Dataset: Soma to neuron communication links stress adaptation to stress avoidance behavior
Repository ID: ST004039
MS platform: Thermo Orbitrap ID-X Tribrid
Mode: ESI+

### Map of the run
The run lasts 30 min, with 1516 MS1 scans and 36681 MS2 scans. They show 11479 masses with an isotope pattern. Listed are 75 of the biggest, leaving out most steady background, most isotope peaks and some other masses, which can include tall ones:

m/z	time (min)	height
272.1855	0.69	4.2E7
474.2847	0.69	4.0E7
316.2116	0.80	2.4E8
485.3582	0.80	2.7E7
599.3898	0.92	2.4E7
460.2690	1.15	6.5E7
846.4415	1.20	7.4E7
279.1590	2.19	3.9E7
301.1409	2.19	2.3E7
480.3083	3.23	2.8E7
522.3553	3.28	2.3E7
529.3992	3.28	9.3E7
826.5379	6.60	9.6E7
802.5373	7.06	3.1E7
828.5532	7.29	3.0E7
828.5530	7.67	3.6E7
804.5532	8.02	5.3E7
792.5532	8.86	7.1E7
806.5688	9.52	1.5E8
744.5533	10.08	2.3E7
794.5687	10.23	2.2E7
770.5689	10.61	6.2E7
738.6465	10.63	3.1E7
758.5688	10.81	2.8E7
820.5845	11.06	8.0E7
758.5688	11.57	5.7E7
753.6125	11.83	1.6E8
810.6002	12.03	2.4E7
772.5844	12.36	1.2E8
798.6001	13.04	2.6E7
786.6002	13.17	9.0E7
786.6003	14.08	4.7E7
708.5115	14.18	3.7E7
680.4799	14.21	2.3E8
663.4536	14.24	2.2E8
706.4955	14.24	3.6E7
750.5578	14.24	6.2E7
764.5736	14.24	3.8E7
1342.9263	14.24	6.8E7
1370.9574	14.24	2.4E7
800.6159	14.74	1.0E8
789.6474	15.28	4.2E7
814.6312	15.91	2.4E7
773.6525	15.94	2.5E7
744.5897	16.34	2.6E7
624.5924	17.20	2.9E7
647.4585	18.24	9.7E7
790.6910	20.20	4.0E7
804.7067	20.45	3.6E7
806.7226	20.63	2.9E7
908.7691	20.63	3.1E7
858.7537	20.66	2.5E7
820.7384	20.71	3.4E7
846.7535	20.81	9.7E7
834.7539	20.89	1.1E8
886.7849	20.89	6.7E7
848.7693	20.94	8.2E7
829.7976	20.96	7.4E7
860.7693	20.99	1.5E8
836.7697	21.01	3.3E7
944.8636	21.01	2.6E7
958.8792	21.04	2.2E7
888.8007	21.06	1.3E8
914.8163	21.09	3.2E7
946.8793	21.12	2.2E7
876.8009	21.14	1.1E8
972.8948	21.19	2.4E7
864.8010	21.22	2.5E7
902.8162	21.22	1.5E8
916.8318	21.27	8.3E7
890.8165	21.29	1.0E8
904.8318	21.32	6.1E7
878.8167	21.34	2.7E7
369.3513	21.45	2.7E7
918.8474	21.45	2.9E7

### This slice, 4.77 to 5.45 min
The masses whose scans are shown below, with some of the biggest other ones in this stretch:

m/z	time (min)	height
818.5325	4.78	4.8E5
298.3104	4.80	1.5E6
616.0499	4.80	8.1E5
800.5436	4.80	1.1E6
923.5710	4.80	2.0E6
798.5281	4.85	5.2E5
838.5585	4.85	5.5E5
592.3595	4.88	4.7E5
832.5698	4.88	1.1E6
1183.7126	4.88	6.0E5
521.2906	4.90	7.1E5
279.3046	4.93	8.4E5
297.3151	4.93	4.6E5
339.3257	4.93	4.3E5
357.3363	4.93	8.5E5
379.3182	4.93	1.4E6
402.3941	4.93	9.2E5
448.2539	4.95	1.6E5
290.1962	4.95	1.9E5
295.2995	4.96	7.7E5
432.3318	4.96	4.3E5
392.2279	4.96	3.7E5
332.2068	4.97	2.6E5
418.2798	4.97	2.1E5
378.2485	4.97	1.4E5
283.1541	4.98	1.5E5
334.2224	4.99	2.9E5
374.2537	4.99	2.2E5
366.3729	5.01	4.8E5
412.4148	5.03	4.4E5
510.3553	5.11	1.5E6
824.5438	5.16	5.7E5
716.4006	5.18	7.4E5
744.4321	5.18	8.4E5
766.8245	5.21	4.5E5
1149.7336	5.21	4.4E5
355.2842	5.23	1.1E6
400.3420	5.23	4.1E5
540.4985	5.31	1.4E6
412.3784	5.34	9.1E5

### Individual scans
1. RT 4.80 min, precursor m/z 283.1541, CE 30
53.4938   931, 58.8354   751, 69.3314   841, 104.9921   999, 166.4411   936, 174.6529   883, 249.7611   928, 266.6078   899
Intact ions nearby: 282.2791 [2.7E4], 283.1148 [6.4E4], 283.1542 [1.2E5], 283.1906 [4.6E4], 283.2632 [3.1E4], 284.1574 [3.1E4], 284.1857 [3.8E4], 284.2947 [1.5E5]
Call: Tentative composition C15H23O5+. This scan alone may not settle the call. Much of the strong signal is not assigned to this ion. The spectrum may be mixed.

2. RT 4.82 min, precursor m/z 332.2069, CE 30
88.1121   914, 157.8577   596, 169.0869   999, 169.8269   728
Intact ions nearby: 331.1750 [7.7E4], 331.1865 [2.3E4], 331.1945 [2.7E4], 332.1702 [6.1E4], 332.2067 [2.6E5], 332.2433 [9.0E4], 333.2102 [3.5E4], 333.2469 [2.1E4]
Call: Tentative composition C16H30NO6+. Another ion of the same compound would help confirm this.

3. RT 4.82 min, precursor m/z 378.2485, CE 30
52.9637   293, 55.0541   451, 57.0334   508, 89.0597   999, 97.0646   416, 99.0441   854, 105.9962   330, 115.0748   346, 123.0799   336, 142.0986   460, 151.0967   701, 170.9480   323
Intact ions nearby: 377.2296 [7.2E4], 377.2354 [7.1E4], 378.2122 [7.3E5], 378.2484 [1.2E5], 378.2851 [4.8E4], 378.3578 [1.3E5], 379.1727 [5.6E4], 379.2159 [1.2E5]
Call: Likely formula C18H32O7 ([M+NH4]+, ion C18H36NO7+). This scan alone may not settle the call. The spectrum may be mixed.
Assigned peaks: 151.0967: C6H15O4+; 123.0799: C8H11O+; 115.0748: C6H11O2+; 99.0441: C5H7O2+; 97.0646: C6H9O+; 89.0597: C4H9O2+; 57.0334: C3H5O+; 55.0541: C4H7+

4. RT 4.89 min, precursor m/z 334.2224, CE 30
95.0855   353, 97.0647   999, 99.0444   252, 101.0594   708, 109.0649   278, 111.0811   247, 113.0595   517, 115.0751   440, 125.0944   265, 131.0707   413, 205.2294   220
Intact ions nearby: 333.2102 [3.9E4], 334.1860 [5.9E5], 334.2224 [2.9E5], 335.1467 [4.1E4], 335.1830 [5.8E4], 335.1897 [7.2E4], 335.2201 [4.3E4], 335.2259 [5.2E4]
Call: Likely formula C16H28O6 ([M+NH4]+, ion C16H32NO6+). The spectrum may be mixed.
Assigned peaks: 131.0707: C6H11O3+; 115.0751: C6H11O2+; 113.0595: C6H9O2+; 111.0811: C7H11O+; 109.0649: C7H9O+; 101.0594: C5H9O2+; 99.0444: C5H7O2+; 97.0647: C6H9O+; 95.0855: C7H11+

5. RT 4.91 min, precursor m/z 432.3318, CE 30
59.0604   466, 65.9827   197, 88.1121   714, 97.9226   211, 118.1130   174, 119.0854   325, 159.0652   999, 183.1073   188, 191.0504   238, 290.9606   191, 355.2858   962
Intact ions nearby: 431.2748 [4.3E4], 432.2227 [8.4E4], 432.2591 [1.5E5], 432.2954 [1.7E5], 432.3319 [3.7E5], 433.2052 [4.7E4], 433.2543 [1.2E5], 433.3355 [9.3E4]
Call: Ion formula C23H46NO6+; adduct and structure open. This scan alone may not settle the call. The spectrum may be mixed.

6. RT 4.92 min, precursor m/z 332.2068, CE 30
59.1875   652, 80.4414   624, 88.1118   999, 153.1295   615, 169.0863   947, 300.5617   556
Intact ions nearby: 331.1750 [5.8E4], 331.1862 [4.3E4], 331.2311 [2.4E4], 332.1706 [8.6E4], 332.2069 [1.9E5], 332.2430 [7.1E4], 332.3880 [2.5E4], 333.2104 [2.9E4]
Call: Tentative composition C16H30NO6+. This scan alone may not settle the call. Much of the strong signal is not assigned to this ion. The spectrum may be mixed.

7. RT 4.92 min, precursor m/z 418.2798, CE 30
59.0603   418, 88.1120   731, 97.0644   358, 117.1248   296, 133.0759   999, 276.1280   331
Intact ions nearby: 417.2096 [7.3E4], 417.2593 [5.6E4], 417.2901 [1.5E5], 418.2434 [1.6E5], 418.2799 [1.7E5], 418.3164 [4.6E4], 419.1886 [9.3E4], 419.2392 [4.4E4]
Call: Tentative composition C21H40NO7+. This scan alone may not settle the call. Much of the strong signal is not assigned to this ion. The spectrum may be mixed.

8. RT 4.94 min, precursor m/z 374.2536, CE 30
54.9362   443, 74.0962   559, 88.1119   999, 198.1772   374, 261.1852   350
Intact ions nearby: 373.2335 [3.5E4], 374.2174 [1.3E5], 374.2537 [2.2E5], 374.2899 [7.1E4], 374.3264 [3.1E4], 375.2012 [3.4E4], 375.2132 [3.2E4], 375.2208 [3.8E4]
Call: Tentative composition C19H36NO6+. This scan alone may not settle the call. The spectrum may be mixed.
Assigned peaks: 261.1852: C17H25O2+; 88.1119: C5H14N+; 74.0962: C4H12N+

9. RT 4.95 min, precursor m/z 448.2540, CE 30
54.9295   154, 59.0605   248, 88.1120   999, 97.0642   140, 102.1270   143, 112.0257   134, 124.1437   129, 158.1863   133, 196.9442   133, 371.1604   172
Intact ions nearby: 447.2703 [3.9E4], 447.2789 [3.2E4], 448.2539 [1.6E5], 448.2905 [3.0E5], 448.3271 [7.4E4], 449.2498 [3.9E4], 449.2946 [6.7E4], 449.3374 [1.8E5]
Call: Small ions: 97.0642 C6H9O+, 88.1120 C5H14N+, 59.0605 C2H7N2+. The spectrum may be mixed.

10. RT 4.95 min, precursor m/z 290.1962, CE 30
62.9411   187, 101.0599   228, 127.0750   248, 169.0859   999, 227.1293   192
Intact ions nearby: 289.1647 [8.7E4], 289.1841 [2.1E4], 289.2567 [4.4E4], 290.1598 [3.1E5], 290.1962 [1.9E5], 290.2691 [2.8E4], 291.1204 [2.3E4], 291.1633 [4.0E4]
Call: Tentative composition C14H28NO5+. This scan alone may not settle the call. Much of the strong signal is not assigned to this ion. The spectrum may be mixed.

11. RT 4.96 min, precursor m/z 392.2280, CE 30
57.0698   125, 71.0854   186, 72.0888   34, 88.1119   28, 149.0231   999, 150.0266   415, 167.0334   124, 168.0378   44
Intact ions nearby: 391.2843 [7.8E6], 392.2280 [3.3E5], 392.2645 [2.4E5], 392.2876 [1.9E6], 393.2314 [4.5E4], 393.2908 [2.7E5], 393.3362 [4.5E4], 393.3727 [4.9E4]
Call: Tentative composition C18H34NO8+. Another ion of the same compound would help confirm this. The spectrum may be mixed.
Assigned peaks: 167.0334: C8H7O4+; 149.0231: C8H5O3+; 71.0854: C5H11+; 57.0698: C4H9+

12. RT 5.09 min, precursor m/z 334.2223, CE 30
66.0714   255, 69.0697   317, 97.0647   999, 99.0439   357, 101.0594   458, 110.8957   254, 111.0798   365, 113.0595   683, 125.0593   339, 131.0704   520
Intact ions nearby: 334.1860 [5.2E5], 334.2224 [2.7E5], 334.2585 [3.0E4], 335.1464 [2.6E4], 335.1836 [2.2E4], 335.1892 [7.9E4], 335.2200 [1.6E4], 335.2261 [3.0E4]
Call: Ion formula C16H32NO6+; adduct and structure open.
Assigned peaks: 131.0704: C6H11O3+; 125.0593: C7H9O2+; 113.0595: C6H9O2+; 111.0798: C7H11O+; 101.0594: C5H9O2+; 99.0439: C5H7O2+; 97.0647: C6H9O+; 69.0697: C5H9+

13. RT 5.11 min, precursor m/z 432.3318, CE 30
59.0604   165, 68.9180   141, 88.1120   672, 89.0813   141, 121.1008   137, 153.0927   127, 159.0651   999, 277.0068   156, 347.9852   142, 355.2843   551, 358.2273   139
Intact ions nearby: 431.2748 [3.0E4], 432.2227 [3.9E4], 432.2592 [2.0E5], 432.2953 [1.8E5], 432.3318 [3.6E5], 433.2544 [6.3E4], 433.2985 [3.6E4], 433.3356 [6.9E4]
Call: Ion formula C23H46NO6+; adduct and structure open.
Assigned peaks: 355.2843: C21H39O4+ (C2H7NO2 lost); 159.0651: C7H11O4+; 121.1008: C9H13+

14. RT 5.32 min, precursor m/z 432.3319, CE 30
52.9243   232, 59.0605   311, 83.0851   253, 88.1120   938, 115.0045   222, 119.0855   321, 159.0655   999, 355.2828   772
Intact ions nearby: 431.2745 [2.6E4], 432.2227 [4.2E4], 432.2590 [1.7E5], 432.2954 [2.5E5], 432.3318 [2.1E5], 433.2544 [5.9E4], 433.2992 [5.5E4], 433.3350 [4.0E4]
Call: Ion formula C23H46NO6+; adduct and structure open.
Assigned peaks: 355.2828: C21H39O4+ (C2H7NO2 lost); 159.0655: C7H11O4+; 119.0855: C9H11+; 83.0851: C6H11+

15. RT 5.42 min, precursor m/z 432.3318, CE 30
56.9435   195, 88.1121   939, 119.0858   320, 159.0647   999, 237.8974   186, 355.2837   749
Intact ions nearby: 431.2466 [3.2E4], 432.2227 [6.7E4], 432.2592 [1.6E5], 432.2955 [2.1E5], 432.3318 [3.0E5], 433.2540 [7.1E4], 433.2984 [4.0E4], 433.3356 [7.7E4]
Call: Ion formula C23H46NO6+; adduct and structure open. Likely class: Glycerolipids.
Assigned peaks: 355.2837: C21H39O4+ (C2H7NO2 lost); 159.0647: C7H11O4+; 119.0858: C9H11+

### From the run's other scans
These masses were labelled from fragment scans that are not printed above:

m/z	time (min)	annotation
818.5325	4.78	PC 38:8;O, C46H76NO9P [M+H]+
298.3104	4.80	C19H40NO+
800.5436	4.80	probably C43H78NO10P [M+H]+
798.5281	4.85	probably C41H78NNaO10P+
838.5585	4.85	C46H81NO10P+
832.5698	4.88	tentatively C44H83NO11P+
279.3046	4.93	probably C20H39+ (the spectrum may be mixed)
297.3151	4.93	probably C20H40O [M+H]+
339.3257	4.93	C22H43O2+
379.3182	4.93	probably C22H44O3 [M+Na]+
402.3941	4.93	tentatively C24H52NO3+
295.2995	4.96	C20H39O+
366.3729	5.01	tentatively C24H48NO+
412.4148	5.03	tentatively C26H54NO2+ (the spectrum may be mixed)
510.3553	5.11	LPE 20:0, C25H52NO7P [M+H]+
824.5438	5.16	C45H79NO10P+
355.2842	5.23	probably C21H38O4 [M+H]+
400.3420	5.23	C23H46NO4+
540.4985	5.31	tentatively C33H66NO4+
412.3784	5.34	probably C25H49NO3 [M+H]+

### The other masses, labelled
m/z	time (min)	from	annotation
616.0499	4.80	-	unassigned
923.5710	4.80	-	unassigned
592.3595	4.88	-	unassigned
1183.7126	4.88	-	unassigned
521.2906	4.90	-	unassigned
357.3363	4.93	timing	probably [M+H]+ of the molecule that gives 379.3182 (C22H44O3)
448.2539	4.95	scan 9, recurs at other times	unassigned (perhaps background, or a peak's tail)
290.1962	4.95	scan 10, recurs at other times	tentatively C14H28NO5+ (the spectrum may be mixed) (perhaps background, or a peak's tail)
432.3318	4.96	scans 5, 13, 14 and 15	probably C23H46NO6+ (the spectrum may be mixed)
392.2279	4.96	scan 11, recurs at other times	tentatively C18H34NO8+ (the spectrum may be mixed) (perhaps background, or a peak's tail)
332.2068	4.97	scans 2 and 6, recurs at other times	tentatively C16H30NO6+ (perhaps background, or a peak's tail)
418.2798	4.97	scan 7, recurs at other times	tentatively C21H40NO7+ (the spectrum may be mixed) (perhaps background, or a peak's tail)
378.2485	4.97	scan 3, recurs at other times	probably C18H32O7 [M+NH4]+ (the spectrum may be mixed) (perhaps background, or a peak's tail)
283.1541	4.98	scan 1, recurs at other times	tentatively C15H23O5+ (the spectrum may be mixed) (perhaps background, or a peak's tail)
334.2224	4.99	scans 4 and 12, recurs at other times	probably C16H28O6 [M+NH4]+ (the spectrum may be mixed) (perhaps background, or a peak's tail)
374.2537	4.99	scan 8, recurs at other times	tentatively C19H36NO6+ (the spectrum may be mixed) (perhaps background, or a peak's tail)
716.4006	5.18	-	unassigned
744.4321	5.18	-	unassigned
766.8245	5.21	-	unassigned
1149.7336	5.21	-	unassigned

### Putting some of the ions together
- At 4.93 min, 2 masses probably come from one molecule, C22H44O3: 379.3182 [M+Na]+ and 357.3363 [M+H]+.